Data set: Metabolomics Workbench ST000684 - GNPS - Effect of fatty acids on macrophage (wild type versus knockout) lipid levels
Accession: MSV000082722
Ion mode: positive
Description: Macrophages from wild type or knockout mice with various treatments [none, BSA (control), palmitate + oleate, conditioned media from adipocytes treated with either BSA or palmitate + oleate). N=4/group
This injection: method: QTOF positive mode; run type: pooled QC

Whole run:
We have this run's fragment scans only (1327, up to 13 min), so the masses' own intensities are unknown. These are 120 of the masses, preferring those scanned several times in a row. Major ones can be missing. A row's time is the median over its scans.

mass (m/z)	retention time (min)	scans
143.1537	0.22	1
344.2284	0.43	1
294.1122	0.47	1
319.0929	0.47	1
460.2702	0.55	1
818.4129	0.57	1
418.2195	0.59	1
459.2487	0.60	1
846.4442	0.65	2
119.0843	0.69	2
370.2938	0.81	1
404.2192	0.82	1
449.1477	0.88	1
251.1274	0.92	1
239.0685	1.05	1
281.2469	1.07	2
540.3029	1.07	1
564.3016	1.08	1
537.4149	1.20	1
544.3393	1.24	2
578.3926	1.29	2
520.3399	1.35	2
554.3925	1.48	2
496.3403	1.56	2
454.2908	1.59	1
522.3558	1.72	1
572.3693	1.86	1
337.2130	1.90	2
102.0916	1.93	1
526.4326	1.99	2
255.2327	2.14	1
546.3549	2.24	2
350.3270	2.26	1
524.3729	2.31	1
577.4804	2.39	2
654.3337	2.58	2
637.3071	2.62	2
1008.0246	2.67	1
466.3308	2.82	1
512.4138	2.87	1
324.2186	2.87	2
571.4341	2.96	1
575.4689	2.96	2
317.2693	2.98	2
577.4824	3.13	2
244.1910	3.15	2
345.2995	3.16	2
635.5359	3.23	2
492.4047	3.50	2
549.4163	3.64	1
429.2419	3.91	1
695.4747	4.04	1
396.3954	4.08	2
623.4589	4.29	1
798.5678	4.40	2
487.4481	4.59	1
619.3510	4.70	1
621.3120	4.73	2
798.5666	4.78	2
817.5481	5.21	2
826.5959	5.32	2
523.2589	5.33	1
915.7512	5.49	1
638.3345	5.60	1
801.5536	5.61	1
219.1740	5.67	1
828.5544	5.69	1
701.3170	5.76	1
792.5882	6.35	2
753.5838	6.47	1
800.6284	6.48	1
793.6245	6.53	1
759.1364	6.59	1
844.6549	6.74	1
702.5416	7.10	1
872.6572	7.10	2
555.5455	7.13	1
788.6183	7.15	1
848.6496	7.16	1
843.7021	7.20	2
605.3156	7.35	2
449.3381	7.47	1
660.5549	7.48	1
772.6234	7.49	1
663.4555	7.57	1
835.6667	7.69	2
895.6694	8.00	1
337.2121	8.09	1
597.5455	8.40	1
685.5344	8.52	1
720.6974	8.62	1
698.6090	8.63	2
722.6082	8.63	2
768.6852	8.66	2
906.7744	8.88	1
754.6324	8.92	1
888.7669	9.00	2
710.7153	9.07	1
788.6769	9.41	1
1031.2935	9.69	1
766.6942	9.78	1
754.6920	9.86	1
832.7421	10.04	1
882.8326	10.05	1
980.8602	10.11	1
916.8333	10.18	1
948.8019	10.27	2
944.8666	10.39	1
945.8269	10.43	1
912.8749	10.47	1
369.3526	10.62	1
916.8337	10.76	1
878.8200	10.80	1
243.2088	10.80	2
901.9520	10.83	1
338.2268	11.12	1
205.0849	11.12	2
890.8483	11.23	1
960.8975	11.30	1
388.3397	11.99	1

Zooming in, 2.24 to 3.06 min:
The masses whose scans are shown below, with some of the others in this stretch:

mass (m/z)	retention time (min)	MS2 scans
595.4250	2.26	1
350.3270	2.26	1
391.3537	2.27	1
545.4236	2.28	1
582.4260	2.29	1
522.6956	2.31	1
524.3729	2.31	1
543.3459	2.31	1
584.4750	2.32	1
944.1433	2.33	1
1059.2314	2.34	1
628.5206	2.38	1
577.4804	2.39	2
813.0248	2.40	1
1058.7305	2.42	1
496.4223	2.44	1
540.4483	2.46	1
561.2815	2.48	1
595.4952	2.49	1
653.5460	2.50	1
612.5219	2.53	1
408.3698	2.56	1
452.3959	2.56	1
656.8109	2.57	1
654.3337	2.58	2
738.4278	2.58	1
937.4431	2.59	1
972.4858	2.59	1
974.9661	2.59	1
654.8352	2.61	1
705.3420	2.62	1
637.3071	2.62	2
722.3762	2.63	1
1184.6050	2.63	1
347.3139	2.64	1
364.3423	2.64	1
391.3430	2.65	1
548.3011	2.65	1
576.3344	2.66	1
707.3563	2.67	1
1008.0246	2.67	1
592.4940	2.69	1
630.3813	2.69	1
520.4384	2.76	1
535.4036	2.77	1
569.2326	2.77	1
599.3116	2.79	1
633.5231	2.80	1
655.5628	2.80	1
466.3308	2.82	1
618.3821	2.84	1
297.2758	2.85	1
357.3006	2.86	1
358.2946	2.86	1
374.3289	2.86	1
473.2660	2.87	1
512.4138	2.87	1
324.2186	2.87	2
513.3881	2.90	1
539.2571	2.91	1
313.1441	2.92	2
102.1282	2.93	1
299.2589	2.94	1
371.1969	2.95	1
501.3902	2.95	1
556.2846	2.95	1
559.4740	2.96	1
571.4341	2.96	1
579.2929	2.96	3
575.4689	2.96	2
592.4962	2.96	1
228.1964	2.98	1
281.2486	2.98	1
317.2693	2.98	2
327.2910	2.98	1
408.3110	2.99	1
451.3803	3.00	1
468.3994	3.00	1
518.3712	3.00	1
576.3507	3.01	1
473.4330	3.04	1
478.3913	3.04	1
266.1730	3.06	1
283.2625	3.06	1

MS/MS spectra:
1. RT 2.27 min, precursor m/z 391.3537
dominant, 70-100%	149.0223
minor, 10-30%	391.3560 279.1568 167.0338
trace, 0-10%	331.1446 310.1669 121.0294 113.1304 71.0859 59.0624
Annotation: The ion is C21H47N2O4+. Another ion of the same compound would help confirm this.

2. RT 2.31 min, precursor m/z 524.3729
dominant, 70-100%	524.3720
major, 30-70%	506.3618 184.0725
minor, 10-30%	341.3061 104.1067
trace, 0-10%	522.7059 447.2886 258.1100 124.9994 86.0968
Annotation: LPC 18:0, C26H54NO7P, [M+H]+; lysophosphatidylcholine by its class-specific fragments. The spectrum gives chain length, not branching or attachment site.

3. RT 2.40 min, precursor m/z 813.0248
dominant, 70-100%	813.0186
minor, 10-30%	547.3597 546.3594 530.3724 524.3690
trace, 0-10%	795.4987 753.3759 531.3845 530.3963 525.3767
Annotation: Unknown.

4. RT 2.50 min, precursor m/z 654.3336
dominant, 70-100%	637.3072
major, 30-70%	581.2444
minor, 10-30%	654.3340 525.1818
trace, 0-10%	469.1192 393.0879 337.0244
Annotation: Losses from the precursor: NH3 to 637.3072. [M+NH4]+ of C33H50O8P2; best candidate, uncertain: CC(C)(C)c1ccc(OP2(=O)OCC3(CO2)COP(=O)(Oc2ccc(C(C)(C)C)cc2C(C)(C)C)OC3)c(C(C)(C)C)c1.
Structure candidates for C33H50O8P2 [M+NH4]+, most likely first:
  CC(C)(C)c1ccc(OP2(=O)OCC3(CO2)COP(=O)(Oc2ccc(C(C)(C)C)cc2C(C)(C)C)OC3)c(C(C)(C)C)c1 63%
  something else 37%

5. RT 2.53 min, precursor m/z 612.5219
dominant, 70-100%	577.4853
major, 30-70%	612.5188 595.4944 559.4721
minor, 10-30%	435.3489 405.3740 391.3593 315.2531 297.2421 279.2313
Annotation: Losses from the precursor: NH3 to 595.4944, H2O + NH3 to 577.4853. Ion C36H70NO6+, likely [M+NH4]+ of C36H66O6; structure open.

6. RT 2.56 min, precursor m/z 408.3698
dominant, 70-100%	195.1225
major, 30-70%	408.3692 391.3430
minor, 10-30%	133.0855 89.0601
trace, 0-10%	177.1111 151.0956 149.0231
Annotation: Losses from the precursor: NH3 to 391.3430. Peaks explained: 391.3430 C22H47O5+, 195.1225 C8H19O5+. [M+NH4]+ of C22H46O5; a weak lead is 2-[2-[2-(2-tetradecoxyethoxy)ethoxy]ethoxy]ethanol, CCCCCCCCCCCCCCOCCOCCOCCOCCO or something close to it. Likely class: Organooxygen compounds.

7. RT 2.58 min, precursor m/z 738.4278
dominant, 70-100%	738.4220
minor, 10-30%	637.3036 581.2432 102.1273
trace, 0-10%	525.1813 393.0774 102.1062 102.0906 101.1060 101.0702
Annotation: Low-mass fragments fit 102.1273 C6H16N+. Candidate ion formulas, none certain: C35H64NO15+ 0.29.

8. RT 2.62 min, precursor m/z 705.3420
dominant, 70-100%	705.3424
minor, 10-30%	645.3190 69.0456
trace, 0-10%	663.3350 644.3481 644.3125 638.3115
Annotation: Losses from the precursor: C2H4O2 to 645.3190. Low-mass fragments fit 69.0456 C3H5N2+.

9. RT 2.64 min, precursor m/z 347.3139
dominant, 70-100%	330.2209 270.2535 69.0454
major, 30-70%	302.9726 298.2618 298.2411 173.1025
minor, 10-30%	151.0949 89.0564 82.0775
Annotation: Ion formula probably C20H43O4+. A better scan would help confirm this.

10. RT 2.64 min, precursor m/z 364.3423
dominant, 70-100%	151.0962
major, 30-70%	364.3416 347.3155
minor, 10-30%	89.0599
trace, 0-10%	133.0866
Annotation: Losses from the precursor: NH3 to 347.3155. [M+NH4]+ of C20H42O4; probably 2-[2-(2-tetradecoxyethoxy)ethoxy]ethanol, CCCCCCCCCCCCCCOCCOCCOCCO or a near isomer.

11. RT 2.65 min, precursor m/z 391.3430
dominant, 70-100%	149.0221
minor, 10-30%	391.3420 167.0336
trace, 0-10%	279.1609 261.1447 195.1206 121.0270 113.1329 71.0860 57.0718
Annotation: Ion formula probably C22H47O5+. Another ion of the same compound would help confirm this.

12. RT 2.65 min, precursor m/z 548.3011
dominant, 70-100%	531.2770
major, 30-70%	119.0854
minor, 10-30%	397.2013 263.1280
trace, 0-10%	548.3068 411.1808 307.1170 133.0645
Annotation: Fragment formulas: 397.2013 C24H29O5+, 263.1280 C15H19O4+, 119.0854 C9H11+. Ion C33H42NO6+, likely [M+NH4]+ of C33H38O6; structure open.

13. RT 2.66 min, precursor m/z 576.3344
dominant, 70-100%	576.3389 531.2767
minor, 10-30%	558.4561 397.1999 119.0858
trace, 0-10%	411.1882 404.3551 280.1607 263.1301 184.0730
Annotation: Losses from the precursor: C2H7N to 531.2767. Low-mass fragments fit 119.0858 C9H11+.

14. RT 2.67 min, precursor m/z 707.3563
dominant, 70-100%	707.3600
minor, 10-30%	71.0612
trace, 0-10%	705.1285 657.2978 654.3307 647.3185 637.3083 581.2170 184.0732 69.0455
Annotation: Low-mass fragments fit 71.0612 C3H7N2+, 69.0455 C3H5N2+.

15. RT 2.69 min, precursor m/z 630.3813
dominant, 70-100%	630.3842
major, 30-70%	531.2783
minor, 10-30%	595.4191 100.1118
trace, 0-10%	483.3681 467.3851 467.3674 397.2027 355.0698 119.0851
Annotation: Low-mass fragments fit 119.0851 C9H11+, 100.1118 C6H14N+.

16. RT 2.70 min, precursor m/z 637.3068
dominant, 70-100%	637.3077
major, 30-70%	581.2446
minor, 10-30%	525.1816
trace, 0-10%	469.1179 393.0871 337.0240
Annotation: This mass peaks at the same time as that of scan 4, and the two masses fit one molecule, C33H50O8P2, as [M+NH4]+ there and [M+H]+ here. So this ion is probably C33H51O8P2+.

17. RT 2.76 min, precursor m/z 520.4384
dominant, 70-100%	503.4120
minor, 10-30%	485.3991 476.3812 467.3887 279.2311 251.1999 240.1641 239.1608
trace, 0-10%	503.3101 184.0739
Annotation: Losses from the precursor: NH3 to 503.4120, H2O + NH3 to 485.3991. Candidate ion formulas, none certain: C32H58NO4+ 0.72; C29H62NO4S+ 0.11. Top candidate: [M+NH4]+ of C32H54O4.

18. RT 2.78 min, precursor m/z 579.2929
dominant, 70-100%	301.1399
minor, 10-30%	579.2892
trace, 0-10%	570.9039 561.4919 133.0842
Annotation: The ion is C32H44NaO8+. A better scan would help confirm this.

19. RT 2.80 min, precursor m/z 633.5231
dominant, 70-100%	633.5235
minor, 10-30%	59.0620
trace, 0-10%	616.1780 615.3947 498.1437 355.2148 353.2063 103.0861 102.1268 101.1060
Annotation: Low-mass fragments fit 103.0861 C4H11N2O+, 102.1268 C6H16N+.

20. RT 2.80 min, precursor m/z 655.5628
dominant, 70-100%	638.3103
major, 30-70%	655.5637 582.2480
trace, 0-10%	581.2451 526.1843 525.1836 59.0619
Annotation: Ion formula probably C38H75N2O6+. Another ion of the same compound would help confirm this. Some main peaks are unassigned, so the spectrum may be mixed.

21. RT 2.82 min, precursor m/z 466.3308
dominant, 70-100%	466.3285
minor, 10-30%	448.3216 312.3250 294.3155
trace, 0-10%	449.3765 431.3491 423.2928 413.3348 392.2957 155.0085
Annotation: Tentatively the lipid LPE O-18:1 (C23H48NO6P, [M+H]+). Another ion of the same compound would help confirm this.

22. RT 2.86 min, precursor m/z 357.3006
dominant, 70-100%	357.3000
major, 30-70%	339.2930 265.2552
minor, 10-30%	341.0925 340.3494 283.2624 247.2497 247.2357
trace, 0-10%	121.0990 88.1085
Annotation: The ion is C21H41O4+. A better scan would help confirm this.

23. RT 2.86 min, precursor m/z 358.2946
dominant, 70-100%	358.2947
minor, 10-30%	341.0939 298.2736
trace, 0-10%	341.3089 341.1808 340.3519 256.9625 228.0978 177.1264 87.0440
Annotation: Losses from the precursor: C2H4O2 to 298.2736. The ion is C20H40NO4+. A better scan would help confirm this.

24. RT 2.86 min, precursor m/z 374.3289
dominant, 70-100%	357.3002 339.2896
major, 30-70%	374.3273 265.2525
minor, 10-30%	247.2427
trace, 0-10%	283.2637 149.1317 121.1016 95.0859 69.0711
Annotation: Losses from the precursor: NH3 to 357.3002, H2O + NH3 to 339.2896. Likely the lipid MG 18:1 (C21H40O4, [M+NH4]+).

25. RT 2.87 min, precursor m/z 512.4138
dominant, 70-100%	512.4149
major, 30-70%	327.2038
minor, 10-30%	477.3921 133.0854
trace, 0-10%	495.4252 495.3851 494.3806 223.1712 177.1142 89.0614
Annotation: Losses from the precursor: NH3 to 495.3851. Ion formula probably C26H58NO8+. The call may need more than this one scan.

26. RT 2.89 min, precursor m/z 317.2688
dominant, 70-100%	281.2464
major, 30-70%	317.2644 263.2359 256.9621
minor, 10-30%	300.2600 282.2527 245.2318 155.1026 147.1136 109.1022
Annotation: Losses from the precursor: 2 H2O to 281.2464, 3 H2O to 263.2359. The ion is C18H37O4+. A better scan would help confirm this.

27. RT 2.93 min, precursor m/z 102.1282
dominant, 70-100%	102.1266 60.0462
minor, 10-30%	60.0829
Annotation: Ion formula probably C6H16N+.

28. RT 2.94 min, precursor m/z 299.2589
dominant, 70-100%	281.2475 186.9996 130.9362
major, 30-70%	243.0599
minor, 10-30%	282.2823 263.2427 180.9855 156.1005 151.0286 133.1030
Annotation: Losses from the precursor: H2O to 281.2475. Ion formula probably C18H35O3+. A better scan would help confirm this. Some main peaks are unassigned, so the spectrum may be mixed.

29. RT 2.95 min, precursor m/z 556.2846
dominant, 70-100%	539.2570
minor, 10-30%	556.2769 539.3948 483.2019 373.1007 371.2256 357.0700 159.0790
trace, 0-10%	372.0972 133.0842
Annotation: Losses from the precursor: NH3 to 539.2570. Candidate ion formulas, none certain: C26H42N3O10+ 0.14.

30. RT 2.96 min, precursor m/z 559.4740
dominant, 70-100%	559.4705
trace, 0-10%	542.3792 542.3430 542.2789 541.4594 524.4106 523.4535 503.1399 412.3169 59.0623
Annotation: Losses from the precursor: H2O to 541.4594, 2 H2O to 523.4535. Ion formula probably C36H63O4+.

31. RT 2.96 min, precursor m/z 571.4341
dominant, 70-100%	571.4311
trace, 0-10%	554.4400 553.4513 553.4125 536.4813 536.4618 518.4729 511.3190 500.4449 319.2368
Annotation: No annotation.

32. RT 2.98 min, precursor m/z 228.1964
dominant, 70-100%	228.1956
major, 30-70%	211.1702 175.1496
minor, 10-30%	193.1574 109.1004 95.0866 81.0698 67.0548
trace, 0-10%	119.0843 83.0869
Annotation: Losses from the precursor: NH3 to 211.1702. The ion is C13H26NO2+. A better scan would help confirm this.

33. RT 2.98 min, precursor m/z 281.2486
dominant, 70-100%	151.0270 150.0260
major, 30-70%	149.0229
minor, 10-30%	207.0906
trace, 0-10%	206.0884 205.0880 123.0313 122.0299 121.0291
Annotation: Ion formula probably C18H33O2+. The call may need more than this one scan. Some main peaks are unassigned, so the spectrum may be mixed.

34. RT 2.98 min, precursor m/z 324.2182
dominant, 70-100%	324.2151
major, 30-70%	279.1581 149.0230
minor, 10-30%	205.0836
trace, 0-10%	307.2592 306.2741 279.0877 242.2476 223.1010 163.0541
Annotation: Losses from the precursor: C2H7N to 279.1581. Ion formula probably C18H30NO4+. A better scan would help confirm this.

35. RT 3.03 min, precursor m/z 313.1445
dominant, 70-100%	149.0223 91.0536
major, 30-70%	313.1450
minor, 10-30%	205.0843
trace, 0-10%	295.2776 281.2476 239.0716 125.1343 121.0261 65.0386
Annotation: [M+H]+ of C19H20O4; probably Benzyl butyl phthalate, CCCCOC(=O)c1ccccc1C(=O)OCc1ccccc1 or a near isomer. Likely class: Benzene and substituted derivatives.
Structure candidates for C19H20O4 [M+H]+, most likely first:
  Benzyl butyl phthalate, CCCCOC(=O)c1ccccc1C(=O)OCc1ccccc1 45%
  something else 55%

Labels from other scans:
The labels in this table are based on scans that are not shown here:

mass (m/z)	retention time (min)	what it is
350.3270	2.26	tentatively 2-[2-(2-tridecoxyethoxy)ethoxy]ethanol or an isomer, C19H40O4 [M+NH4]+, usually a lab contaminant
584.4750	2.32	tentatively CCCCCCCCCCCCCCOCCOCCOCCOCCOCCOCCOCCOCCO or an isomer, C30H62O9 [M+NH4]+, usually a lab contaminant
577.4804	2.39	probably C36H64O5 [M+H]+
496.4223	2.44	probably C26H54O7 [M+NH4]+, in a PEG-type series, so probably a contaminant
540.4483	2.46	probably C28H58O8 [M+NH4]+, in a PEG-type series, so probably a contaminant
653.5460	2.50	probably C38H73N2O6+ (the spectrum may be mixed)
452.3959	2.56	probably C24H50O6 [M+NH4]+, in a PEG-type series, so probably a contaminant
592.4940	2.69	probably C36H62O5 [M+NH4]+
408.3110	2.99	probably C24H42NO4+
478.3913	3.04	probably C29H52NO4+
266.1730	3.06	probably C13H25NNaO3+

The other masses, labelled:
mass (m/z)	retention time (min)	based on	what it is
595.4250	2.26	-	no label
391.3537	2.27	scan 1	probably C21H47N2O4+
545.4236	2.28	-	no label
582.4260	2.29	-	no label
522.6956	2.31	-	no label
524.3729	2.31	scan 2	LPC 18:0, C26H54NO7P [M+H]+
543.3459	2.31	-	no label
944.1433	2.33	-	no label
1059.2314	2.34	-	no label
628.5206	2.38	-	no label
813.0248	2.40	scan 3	no label
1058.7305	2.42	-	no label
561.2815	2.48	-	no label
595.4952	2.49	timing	probably [M+H]+ of the molecule that gives 612.5219 (C36H66O6)
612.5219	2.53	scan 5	probably C36H66O6 [M+NH4]+
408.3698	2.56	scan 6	tentatively 2-[2-[2-(2-tetradecoxyethoxy)ethoxy]ethoxy]ethanol or an isomer, C22H46O5 [M+NH4]+, usually a lab contaminant
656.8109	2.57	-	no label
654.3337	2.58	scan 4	tentatively CC(C)(C)c1ccc(OP2(=O)OCC3(CO2)COP(=O)(Oc2ccc(C(C)(C)C)cc2C(C)(C)C)OC3)c(C(C)(C)C)c1, C33H50O8P2 [M+NH4]+, usually a lab contaminant
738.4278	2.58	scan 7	no label
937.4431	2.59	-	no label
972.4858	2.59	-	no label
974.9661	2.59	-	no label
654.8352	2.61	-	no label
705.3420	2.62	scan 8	no label
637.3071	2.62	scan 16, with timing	probably [M+H]+ of the molecule that gives 654.3337 (C33H50O8P2), usually a lab contaminant
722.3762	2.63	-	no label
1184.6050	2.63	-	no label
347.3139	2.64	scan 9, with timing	probably [M+H]+ of the molecule that gives 364.3423 (likely 2-[2-(2-tetradecoxyethoxy)ethoxy]ethanol or an isomer), usually a lab contaminant
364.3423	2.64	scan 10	likely 2-[2-(2-tetradecoxyethoxy)ethoxy]ethanol or an isomer, C20H42O4 [M+NH4]+, usually a lab contaminant
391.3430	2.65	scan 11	tentatively C22H47O5+
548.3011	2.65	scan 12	probably C33H38O6 [M+NH4]+
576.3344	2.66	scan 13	no label
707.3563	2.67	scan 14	no label
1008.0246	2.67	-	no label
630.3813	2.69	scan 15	no label
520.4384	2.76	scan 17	no label
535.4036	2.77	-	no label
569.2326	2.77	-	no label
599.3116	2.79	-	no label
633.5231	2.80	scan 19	no label
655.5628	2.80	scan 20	tentatively C38H75N2O6+ (the spectrum may be mixed)
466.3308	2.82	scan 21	tentatively LPE O-18:1, C23H48NO6P [M+H]+
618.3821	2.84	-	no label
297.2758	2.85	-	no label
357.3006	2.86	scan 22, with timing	probably [M+H]+ of the molecule that gives 374.3289 (likely MG 18:1)
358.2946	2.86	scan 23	probably C20H40NO4+
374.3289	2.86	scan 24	likely MG 18:1, C21H40O4 [M+NH4]+
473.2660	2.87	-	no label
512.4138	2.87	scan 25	tentatively C26H58NO8+
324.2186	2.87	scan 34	tentatively C18H30NO4+
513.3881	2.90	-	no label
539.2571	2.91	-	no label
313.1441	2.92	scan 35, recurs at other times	likely Benzyl butyl phthalate or an isomer, C19H20O4 [M+H]+, usually a lab contaminant (perhaps background, or a peak's tail)
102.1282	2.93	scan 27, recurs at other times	tentatively C6H16N+ (perhaps background, or a peak's tail)
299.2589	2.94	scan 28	tentatively C18H35O3+ (the spectrum may be mixed)
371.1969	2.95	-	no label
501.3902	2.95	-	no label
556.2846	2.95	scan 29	no label
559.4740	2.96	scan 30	tentatively C36H63O4+
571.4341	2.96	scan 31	no label
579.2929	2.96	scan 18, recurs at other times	probably C32H44NaO8+ (perhaps background, or a peak's tail)
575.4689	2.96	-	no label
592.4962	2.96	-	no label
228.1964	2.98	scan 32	probably C13H26NO2+
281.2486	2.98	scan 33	tentatively C18H33O2+ (the spectrum may be mixed)
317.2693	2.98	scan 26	probably C18H37O4+
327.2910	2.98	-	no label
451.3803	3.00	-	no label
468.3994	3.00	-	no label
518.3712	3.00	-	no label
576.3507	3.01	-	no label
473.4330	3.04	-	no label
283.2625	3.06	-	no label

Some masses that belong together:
- At 2.53 min, 2 masses probably come from one molecule, C36H66O6: 612.5219 [M+NH4]+ and 595.4952 [M+H]+.
- At 2.58 min, 2 masses probably come from one molecule, tentatively CC(C)(C)c1ccc(OP2(=O)OCC3(CO2)COP(=O)(Oc2ccc(C(C)(C)C)cc2C(C)(C)C)OC3)c(C(C)(C)C)c1 (C33H50O8P2), usually a lab contaminant: 654.3337 [M+NH4]+ and 637.3071 [M+H]+.
- At 2.64 min, 2 masses probably come from one molecule, likely 2-[2-(2-tetradecoxyethoxy)ethoxy]ethanol or an isomer (C20H42O4), usually a lab contaminant: 364.3423 [M+NH4]+ and 347.3139 [M+H]+.
- At 2.86 min, 2 masses probably come from one molecule, likely MG 18:1 (C21H40O4): 374.3289 [M+NH4]+ and 357.3006 [M+H]+.